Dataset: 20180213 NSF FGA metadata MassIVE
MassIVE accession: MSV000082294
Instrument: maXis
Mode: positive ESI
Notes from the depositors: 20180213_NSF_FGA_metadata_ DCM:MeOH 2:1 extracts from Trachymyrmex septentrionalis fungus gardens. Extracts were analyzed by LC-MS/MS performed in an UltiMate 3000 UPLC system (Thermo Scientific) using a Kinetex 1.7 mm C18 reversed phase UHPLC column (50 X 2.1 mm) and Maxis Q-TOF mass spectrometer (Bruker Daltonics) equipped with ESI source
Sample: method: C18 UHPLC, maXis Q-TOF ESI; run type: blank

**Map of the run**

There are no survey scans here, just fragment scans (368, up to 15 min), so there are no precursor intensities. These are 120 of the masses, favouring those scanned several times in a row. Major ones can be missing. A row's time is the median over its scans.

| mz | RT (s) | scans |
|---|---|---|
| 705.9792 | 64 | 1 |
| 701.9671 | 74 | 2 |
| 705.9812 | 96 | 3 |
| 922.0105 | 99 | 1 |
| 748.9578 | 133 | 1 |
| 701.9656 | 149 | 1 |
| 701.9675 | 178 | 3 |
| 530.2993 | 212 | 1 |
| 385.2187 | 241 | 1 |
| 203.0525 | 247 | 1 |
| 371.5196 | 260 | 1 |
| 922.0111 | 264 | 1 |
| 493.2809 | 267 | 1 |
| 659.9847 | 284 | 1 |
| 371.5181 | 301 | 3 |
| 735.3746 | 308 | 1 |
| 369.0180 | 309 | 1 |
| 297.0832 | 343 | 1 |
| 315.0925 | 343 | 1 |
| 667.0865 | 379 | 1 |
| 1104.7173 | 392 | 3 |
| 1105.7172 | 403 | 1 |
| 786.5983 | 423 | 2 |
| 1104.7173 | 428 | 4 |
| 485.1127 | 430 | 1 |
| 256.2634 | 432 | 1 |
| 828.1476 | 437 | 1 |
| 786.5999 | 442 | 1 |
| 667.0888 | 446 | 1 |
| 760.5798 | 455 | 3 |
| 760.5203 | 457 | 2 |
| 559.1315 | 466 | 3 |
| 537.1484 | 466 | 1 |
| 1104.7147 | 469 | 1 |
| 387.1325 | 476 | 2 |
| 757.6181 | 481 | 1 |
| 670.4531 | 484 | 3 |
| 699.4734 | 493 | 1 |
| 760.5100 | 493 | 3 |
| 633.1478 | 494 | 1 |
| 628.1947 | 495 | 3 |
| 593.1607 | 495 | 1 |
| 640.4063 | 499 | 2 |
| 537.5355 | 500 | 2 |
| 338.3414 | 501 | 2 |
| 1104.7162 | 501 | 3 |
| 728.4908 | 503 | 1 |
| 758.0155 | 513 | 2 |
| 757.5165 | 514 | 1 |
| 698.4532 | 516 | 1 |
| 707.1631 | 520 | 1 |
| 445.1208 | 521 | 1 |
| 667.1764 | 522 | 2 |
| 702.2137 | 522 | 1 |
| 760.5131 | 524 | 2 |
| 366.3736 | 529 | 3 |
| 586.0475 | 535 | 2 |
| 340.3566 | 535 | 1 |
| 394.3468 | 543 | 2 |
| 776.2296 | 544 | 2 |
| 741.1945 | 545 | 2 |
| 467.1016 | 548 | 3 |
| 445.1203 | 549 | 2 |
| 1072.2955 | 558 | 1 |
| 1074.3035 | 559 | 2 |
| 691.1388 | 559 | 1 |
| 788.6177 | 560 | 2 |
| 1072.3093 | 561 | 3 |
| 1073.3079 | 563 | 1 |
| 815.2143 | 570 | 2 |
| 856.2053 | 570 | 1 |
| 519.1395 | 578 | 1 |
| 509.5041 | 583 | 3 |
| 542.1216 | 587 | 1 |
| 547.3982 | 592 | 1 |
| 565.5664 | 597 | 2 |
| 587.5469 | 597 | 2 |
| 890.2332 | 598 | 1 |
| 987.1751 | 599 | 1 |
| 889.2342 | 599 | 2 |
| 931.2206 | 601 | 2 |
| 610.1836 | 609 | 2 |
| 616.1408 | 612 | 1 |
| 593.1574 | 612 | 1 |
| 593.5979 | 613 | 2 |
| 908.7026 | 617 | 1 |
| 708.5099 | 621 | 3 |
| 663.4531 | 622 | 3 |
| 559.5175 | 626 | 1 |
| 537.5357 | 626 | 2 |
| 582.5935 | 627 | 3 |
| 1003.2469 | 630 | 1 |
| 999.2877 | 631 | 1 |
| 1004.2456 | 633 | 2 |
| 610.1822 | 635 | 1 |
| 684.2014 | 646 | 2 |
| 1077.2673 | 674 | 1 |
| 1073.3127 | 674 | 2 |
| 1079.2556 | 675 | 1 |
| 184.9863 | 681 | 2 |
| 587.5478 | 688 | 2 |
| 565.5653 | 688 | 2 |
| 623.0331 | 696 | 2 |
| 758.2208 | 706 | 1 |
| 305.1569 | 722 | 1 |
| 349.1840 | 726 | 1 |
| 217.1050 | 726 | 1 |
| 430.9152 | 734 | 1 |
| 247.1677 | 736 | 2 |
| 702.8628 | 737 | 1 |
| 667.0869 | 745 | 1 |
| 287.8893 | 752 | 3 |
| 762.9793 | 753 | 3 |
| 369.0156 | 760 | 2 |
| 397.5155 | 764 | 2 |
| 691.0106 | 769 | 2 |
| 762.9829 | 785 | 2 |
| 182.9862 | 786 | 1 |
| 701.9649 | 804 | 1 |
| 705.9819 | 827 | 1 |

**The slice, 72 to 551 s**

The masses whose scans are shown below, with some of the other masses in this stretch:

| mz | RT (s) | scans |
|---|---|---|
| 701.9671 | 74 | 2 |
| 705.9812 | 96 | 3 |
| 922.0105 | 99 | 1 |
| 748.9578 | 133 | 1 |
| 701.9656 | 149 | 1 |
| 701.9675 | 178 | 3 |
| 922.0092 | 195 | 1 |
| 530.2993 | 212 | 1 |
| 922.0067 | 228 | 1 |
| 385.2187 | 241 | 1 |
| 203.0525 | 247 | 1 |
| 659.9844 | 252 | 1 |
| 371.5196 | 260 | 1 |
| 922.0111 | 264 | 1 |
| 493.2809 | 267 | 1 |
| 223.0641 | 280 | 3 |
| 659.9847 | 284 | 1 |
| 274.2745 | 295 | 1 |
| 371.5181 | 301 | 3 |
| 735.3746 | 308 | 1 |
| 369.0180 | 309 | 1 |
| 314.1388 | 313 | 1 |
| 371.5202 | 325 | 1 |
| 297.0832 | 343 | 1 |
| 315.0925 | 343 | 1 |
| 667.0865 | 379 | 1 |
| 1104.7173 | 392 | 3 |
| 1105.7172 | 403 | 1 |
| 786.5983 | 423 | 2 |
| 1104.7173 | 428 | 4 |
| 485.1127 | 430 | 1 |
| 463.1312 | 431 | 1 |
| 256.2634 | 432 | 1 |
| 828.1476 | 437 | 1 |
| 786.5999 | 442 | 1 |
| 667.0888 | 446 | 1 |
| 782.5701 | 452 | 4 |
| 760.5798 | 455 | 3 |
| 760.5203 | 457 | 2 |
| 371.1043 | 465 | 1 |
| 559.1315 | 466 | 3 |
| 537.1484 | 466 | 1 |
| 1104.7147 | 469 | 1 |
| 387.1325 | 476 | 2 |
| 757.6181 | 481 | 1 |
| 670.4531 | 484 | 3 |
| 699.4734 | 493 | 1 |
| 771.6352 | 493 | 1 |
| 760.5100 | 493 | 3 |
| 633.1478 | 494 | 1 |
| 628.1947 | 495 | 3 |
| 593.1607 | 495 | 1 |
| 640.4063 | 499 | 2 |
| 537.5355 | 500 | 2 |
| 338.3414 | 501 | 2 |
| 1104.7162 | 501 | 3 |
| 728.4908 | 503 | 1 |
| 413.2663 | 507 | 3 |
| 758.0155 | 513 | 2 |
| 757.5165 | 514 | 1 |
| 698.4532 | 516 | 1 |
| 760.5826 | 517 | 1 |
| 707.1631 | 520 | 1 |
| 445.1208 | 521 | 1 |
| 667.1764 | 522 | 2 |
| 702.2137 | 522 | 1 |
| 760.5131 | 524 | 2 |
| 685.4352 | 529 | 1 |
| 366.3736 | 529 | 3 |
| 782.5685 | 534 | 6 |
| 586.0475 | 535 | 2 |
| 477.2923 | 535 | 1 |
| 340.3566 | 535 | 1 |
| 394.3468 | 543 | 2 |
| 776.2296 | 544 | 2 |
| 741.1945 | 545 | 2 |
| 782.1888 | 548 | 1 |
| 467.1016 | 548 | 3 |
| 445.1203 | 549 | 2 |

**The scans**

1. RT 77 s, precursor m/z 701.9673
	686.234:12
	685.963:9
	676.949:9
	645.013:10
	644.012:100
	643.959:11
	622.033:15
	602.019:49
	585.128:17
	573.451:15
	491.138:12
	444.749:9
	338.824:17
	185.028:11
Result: Candidate ion formulas, none certain: C20H23BrFKNO18+, score 1.00. The first would be C20H23BrFNO18 as [M+K]+. Under C20H23BrFKNO18+: peaks explained: 644.012 C20H23BrNO18+, 602.019 C19H22BrFNO15+, 185.028 C4H9O8+.

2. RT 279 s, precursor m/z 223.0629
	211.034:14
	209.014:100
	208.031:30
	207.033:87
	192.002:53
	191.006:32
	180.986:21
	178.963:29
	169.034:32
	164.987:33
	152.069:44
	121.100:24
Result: Reads as metal adduct ion. Estimated probability 0.67.

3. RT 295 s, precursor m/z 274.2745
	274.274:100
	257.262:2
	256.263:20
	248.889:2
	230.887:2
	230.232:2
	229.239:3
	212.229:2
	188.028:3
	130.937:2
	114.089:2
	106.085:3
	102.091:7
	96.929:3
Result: C16H36NO2+; most likely C16H35NO2 as [M+H]+. No structure assigned. A better scan would help confirm this. Estimated probability 0.78.
Peak assignments: m/z 102.091 C5H12NO+; m/z 106.085 C4H12NO2+; m/z 256.263 C16H34NO+ (H2O lost); m/z 274.274 precursor

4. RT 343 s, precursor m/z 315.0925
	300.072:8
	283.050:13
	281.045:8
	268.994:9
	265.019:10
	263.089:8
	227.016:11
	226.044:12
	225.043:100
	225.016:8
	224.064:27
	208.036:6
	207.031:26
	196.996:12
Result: Reads as siloxane background ion. Estimated probability 0.95.

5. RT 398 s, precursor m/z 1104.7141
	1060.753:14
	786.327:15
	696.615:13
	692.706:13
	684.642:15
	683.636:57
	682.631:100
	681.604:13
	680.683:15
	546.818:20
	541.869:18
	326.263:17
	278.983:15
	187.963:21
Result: Best ion formula, uncertain: C54H107NO19P+. Estimated probability 0.60.
Peak assignments: m/z 681.604 C42H81O6+; m/z 682.631 C42H84NO5+; m/z 696.615 C42H82NO6+
Ranked candidates for C54H106NO19P [M+H]+: MIPC-D (C24), CCCCCCCCCCCCCCCCCCCCCC(O)C(O)C(=O)NC(COP(=O)(O)OC1C(O)C(O)C(O)C(O)C1OC1OC(CO)C(O)C(O)C1O)C(O)C(O)CCCCCCCCCCCCCC 0.29; other 0.71

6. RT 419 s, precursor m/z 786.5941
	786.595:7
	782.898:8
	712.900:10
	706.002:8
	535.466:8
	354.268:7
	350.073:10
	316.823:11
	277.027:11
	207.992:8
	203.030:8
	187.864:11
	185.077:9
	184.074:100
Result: Best ion formula, uncertain: C44H85NO8P+. Estimated probability 0.55.
Peak assignments: m/z 203.030 C4H12O7P+; m/z 786.595 precursor

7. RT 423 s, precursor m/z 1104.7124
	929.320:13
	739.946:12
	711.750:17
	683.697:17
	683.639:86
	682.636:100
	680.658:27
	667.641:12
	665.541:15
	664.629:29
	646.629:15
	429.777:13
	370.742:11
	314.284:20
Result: Best ion formula, uncertain: C54H107NO19P+. Estimated probability 0.58.
Peak assignments: m/z 314.284 C22H36N+; m/z 646.629 C39H85NO3P+; m/z 682.636 C42H84NO5+
Ranked candidates for C54H106NO19P [M+H]+: MIPC-D (C24), CCCCCCCCCCCCCCCCCCCCCC(O)C(O)C(=O)NC(COP(=O)(O)OC1C(O)C(O)C(O)C(O)C1OC1OC(CO)C(O)C(O)C1O)C(O)C(O)CCCCCCCCCCCCCC 0.20; other 0.80

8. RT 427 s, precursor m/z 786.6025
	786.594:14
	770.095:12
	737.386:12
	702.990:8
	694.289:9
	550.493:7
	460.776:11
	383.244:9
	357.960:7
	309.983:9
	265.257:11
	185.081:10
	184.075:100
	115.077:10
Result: PC 36:2, C44H84NO8P, [M+H]+; phosphatidylcholine by its class-specific fragments. Only the total of carbons and double bonds is known.
Peak assignments: m/z 184.075 C12H10NO+; m/z 550.493 C31H69NO4P+; m/z 786.594 precursor

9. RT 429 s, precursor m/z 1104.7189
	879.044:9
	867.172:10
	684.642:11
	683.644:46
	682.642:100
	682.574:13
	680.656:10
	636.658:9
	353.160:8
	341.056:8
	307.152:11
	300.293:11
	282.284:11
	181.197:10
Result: Best ion formula, uncertain: C54H107NO19P+. A better scan would help confirm this. Estimated probability 0.72.
Peak assignments: m/z 307.152 C17H23O5+; m/z 353.160 C18H25O7+; m/z 680.656 C43H86NO4+; m/z 682.574 C37H81NO7P+; m/z 684.642 C42H87NO3P+
Ranked candidates for C54H106NO19P [M+H]+: MIPC-D (C24), CCCCCCCCCCCCCCCCCCCCCC(O)C(O)C(=O)NC(COP(=O)(O)OC1C(O)C(O)C(O)C(O)C1OC1OC(CO)C(O)C(O)C1O)C(O)C(O)CCCCCCCCCCCCCC 0.23; other 0.77

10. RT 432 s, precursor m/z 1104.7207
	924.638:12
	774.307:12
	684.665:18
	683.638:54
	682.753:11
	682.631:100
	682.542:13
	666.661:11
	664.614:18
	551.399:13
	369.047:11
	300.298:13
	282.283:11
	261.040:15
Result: Best ion formula, uncertain: C54H107NO19P+. A better scan would help confirm this. Estimated probability 0.72.
Peak assignments: m/z 261.040 C13H9O6+; m/z 682.631 C42H84NO5+; m/z 684.665 C46H86NO2+
Ranked candidates for C54H106NO19P [M+H]+: MIPC-D (C24), CCCCCCCCCCCCCCCCCCCCCC(O)C(O)C(=O)NC(COP(=O)(O)OC1C(O)C(O)C(O)C(O)C1OC1OC(CO)C(O)C(O)C1O)C(O)C(O)CCCCCCCCCCCCCC 0.23; other 0.77

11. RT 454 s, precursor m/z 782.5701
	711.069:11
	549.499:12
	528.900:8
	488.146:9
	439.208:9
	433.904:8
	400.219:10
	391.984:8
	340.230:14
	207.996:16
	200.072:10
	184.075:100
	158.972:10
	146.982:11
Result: Ion formula C42H82NNaO8P+; adduct and structure open. This ion alone may not settle the call. Estimated probability 0.92.
Peak assignments: m/z 146.982 C2H5NaO4P+; m/z 184.075 C12H10NO+; m/z 207.996 C3H8NNaO6P+

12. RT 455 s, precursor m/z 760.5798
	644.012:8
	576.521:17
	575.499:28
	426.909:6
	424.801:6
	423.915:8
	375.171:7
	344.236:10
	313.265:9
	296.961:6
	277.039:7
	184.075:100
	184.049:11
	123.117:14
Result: PC 34:1, C42H82NO8P, [M+H]+; phosphatidylcholine by its class-specific fragments.
Peak assignments: m/z 123.117 C9H15+; m/z 184.075 C12H10NO+; m/z 575.499 C37H67O4+

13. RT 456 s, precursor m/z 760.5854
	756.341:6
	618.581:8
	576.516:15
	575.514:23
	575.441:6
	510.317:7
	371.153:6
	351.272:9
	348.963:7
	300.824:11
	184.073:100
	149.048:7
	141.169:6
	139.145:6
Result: [M+H]+ of PC 34:1, C42H82NO8P (rule-based lipid annotation).
Peak assignments: m/z 184.073 C5H15NO4P+; m/z 510.317 C24H49NO8P+; m/z 575.441 C32H64O6P+; m/z 618.581 C40H76NO3+

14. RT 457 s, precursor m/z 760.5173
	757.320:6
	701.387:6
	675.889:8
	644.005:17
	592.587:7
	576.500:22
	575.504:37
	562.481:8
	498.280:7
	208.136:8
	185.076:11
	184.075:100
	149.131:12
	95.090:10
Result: Best ion formula, uncertain: C40H75NO10P+. Estimated probability 0.53. Class: Glycerophospholipids.
Peak assignments: m/z 149.131 C11H17+; m/z 184.075 C12H10NO+; m/z 498.280 C22H45NO9P+; m/z 562.481 C35H64NO4+; m/z 575.504 C37H67O4+; m/z 576.500 C36H66NO4+

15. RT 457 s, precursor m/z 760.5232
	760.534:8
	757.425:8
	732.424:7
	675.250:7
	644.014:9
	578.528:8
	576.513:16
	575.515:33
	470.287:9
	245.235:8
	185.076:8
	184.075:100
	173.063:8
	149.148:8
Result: A weak lead: PC 36:6, C44H76NO8P, [M+H-H2O]+. Estimated probability 0.58.
Peak assignments: m/z 184.075 C12H10NO+; m/z 760.534 precursor

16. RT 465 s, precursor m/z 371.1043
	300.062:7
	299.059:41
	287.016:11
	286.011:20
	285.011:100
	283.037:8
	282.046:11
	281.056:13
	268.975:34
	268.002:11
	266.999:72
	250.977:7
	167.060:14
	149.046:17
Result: Reads as siloxane background ion. Estimated probability 0.95.

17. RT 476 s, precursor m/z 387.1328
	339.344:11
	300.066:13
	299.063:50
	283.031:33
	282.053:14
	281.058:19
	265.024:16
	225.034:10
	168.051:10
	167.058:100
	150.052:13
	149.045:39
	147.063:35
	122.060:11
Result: Reads as siloxane background ion. Estimated probability 0.95.

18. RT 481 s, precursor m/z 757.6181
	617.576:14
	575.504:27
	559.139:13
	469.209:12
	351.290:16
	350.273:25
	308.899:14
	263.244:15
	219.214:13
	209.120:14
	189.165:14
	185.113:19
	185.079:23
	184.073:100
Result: SM 38:2;O2, C43H85N2O6P, [M+H]+; sphingomyelin by its class-specific fragments.
Peak assignments: m/z 184.073 C5H15NO4P+; m/z 189.165 C14H21+

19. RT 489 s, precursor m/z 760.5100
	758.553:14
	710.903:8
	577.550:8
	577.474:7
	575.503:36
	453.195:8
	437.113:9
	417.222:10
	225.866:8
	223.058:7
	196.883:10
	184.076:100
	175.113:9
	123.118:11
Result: phosphatidylserine; PS 34:2; C40H74NO10P; [M+H]+.
Peak assignments: m/z 175.113 C12H15O+; m/z 223.058 C11H11O5+; m/z 575.503 C37H67O4+; m/z 577.474 C36H66O3P+

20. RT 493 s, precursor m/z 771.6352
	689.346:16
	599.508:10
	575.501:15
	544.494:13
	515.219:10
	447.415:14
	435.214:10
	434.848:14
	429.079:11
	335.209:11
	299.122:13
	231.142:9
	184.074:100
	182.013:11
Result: Level 3: SM 39:2;O2 | C44H87N2O6P | [M+H]+.

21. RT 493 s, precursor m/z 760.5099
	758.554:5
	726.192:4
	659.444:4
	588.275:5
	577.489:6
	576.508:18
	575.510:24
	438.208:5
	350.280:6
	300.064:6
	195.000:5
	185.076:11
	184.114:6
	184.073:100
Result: C40H75NO10P+; most likely C40H74NO10P as [M+H]+. No structure assigned. Estimated probability 0.93.
Peak assignments: m/z 184.073 C5H15NO4P+; m/z 350.280 C18H41NO3P+; m/z 576.508 C33H71NO4P+; m/z 659.444 C39H64O6P+

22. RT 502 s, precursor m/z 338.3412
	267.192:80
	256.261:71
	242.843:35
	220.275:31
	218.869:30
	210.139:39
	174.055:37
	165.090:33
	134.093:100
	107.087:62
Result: Ion formula C22H44NO+; adduct and structure open. A better scan would help confirm this.

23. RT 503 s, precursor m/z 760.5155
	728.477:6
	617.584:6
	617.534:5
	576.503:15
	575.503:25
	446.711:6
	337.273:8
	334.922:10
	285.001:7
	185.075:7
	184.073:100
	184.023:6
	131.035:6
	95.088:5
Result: Probably PS 34:2, C40H74NO10P, as [M+H]+. Estimated probability 0.75.
Peak assignments: m/z 131.035 C5H7O4+; m/z 184.023 C7H6NO5+; m/z 184.073 C5H15NO4P+; m/z 337.273 C21H37O3+; m/z 575.503 C37H67O4+; m/z 617.534 C36H73O7+

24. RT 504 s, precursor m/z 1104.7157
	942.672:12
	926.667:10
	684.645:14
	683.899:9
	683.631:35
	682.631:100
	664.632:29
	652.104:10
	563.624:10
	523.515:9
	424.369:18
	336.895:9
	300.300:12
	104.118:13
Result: Best ion formula, uncertain: C54H107NO19P+. Estimated probability 0.70.
Peak assignments: m/z 682.631 C42H84NO5+; m/z 926.667 C48H97NO13P+
Ranked candidates for C54H106NO19P [M+H]+: MIPC-D (C24), CCCCCCCCCCCCCCCCCCCCCC(O)C(O)C(=O)NC(COP(=O)(O)OC1C(O)C(O)C(O)C(O)C1OC1OC(CO)C(O)C(O)C1O)C(O)C(O)CCCCCCCCCCCCCC 0.20; other 0.80

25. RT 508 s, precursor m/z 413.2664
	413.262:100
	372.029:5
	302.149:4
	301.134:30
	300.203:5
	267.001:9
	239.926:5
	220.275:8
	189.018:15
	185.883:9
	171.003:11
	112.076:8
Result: Tentatively Dioctyl Phthalate, CCCCCCCCOC(=O)c1ccccc1C(=O)OCCCCCCCC or a related isomer (C24H38O4, [M+Na]+).

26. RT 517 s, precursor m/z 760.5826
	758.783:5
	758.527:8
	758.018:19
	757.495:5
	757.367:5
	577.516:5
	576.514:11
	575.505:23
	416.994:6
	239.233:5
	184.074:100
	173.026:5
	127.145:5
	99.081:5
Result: Fragments are those of a phosphatidylcholine. Mass fits PC 34:1, C42H82NO8P, as [M+H]+.
Peak assignments: m/z 99.081 C6H11O+

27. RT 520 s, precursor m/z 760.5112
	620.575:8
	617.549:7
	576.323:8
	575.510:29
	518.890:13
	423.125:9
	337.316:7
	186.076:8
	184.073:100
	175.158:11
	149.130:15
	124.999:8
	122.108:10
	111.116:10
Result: [M+H]+ of PS 34:2, C40H74NO10P. Estimated probability 0.90.
Peak assignments: m/z 111.116 C8H15+; m/z 124.999 C2H6O4P+; m/z 184.073 C5H15NO4P+; m/z 576.323 C28H51NO9P+

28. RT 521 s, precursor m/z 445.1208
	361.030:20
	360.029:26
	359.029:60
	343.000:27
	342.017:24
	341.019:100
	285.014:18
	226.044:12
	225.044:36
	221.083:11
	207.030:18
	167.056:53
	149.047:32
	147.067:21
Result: Reads as siloxane background ion. A better scan would help confirm this. Estimated probability 0.93.

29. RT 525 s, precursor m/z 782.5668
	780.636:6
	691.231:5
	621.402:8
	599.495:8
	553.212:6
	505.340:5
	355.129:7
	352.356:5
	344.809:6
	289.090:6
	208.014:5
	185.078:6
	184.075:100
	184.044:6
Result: Probably PC 36:4, C44H80NO8P, as [M+H]+. Estimated probability 0.75.
Peak assignments: m/z 184.075 C12H10NO+; m/z 208.014 C9H7NO3P+; m/z 352.356 C23H46NO+; m/z 355.129 C17H24O6P+; m/z 505.340 C30H50O4P+

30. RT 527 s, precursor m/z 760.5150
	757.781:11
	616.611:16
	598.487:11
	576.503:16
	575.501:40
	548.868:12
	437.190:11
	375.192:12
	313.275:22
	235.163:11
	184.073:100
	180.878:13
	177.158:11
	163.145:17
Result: phosphatidylserine; PS 34:2; C40H74NO10P; [M+H]+. Only the total of carbons and double bonds is known.
Peak assignments: m/z 437.190 C19H34O9P+; m/z 575.501 C37H67O4+

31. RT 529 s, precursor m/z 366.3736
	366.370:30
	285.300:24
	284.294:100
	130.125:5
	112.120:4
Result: C24H48NO+; most likely C24H47NO as [M+H]+. No structure assigned. A better scan would help confirm this. Estimated probability 0.84.
Peak assignments: m/z 284.294 C18H38NO+ (C6H10 lost); m/z 366.370 precursor
Ranked candidates for C24H47NO [M+H]+: N-cyclohexyloctadecanamide, CCCCCCCCCCCCCCCCCC(=O)NC1CCCCC1 0.23; other 0.77

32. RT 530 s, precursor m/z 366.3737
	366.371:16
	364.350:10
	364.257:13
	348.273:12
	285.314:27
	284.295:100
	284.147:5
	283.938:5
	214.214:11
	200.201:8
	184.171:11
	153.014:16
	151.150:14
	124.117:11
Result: C24H48NO+; most likely C24H47NO as [M+H]+. No structure assigned. A better scan would help confirm this. Estimated probability 0.84.
Peak assignments: m/z 184.171 C11H22NO+; m/z 200.201 C12H26NO+; m/z 284.295 C18H38NO+ (C6H10 lost); m/z 285.314 C19H41O+ (C5H7N lost); m/z 366.371 precursor
Ranked candidates for C24H47NO [M+H]+: N-cyclohexyloctadecanamide, CCCCCCCCCCCCCCCCCC(=O)NC1CCCCC1 0.23; other 0.77

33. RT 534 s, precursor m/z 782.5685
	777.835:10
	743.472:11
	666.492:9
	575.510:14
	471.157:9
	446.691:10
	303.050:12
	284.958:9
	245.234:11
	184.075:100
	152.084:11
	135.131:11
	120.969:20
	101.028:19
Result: Probably PC 36:4, C44H80NO8P, as [M+H]+. Estimated probability 0.75.
Peak assignments: m/z 120.969 C2H2O4P+; m/z 184.075 C12H10NO+

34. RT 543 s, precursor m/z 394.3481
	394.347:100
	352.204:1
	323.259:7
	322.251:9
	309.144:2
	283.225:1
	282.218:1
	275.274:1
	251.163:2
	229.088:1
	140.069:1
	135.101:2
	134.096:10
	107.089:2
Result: Tentatively DODPA, CC(C)(C)CC(C)(C)c1ccc(Nc2ccc(C(C)(C)CC(C)(C)C)cc2)cc1 (C28H43N, [M+H]+). A better scan would help confirm this. Estimated probability 0.53.
Peak assignments: m/z 134.096 C9H12N+; m/z 275.274 C20H35+; m/z 322.251 C23H32N+ (C5H12 lost); m/z 394.347 precursor
Ranked candidates for C28H43N [M+H]+: DODPA, CC(C)(C)CC(C)(C)c1ccc(Nc2ccc(C(C)(C)CC(C)(C)C)cc2)cc1 0.53; other 0.47

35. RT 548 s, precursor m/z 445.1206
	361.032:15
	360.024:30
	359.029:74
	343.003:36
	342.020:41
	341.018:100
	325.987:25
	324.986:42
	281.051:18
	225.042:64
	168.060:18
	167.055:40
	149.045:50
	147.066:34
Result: Reads as siloxane background ion. Estimated probability 0.95.

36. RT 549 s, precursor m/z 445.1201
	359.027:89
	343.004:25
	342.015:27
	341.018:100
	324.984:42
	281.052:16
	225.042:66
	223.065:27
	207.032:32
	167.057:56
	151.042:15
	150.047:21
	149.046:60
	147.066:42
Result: Reads as siloxane background ion. Estimated probability 0.95.

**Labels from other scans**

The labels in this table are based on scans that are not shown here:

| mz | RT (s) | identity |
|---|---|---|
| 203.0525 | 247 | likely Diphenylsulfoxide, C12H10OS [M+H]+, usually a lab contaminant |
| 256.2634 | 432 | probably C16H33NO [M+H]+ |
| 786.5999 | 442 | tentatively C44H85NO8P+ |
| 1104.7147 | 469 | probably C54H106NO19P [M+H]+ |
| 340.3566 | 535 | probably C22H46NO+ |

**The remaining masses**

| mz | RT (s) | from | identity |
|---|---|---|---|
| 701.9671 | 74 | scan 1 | not assigned |
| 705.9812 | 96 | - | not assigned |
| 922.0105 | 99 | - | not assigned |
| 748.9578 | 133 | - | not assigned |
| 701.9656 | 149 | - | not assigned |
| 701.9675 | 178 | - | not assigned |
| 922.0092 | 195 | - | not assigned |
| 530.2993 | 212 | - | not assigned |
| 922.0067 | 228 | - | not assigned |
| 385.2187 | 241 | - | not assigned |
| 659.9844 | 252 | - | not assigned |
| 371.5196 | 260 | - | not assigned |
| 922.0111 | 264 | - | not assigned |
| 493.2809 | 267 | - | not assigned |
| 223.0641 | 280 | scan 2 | probably a metal adduct ion |
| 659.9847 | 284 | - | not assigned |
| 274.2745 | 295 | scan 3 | probably C16H35NO2 [M+H]+ |
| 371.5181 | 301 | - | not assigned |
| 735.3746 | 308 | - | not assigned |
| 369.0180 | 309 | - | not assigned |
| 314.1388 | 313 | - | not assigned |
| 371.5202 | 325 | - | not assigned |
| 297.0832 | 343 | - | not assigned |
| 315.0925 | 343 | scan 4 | probably a siloxane background ion |
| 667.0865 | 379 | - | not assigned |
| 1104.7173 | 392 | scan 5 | tentatively C54H107NO19P+ |
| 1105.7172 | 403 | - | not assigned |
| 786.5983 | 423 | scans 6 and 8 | PC 36:2, C44H84NO8P [M+H]+ |
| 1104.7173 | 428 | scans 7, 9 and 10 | tentatively C54H107NO19P+ |
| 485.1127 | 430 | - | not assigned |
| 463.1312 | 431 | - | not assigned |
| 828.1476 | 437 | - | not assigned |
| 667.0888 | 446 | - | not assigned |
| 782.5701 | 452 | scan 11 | probably C42H82NNaO8P+ |
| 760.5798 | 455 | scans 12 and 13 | PC 34:1, C42H82NO8P [M+H]+ |
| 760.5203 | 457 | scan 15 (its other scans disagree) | tentatively PC 36:6, C44H76NO8P [M+H-H2O]+ |
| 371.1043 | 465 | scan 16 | probably a siloxane background ion |
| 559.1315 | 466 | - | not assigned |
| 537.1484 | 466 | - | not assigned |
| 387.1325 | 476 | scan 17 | probably a siloxane background ion |
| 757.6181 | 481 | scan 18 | SM 38:2;O2, C43H85N2O6P [M+H]+ |
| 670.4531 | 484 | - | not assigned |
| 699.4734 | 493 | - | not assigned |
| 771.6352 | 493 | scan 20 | SM 39:2;O2, C44H87N2O6P [M+H]+ |
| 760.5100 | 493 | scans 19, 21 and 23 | PS 34:2, C40H74NO10P [M+H]+ |
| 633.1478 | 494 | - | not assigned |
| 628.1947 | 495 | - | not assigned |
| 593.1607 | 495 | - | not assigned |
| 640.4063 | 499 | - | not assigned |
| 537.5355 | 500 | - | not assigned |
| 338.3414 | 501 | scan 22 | probably C22H44NO+ |
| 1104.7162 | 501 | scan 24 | tentatively C54H107NO19P+ |
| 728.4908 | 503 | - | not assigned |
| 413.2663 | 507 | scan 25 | tentatively Dioctyl Phthalate or an isomer, C24H38O4 [M+Na]+, usually a lab contaminant |
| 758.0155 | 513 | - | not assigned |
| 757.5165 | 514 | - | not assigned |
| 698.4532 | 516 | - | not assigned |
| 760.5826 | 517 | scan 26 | PC 34:1, C42H82NO8P [M+H]+ |
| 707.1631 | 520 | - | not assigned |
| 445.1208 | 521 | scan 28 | probably a siloxane background ion |
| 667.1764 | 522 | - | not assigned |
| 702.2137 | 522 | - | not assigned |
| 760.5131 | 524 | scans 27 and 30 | PS 34:2, C40H74NO10P [M+H]+ |
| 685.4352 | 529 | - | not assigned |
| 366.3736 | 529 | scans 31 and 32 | probably C24H47NO [M+H]+ |
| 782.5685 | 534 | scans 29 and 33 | likely PC 36:4, C44H80NO8P [M+H]+ |
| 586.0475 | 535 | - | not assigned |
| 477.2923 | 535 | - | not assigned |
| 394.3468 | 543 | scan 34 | tentatively DODPA, C28H43N [M+H]+, usually a lab contaminant |
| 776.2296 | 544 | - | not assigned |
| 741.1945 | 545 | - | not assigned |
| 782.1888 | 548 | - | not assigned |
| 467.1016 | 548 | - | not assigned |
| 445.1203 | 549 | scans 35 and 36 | probably a siloxane background ion |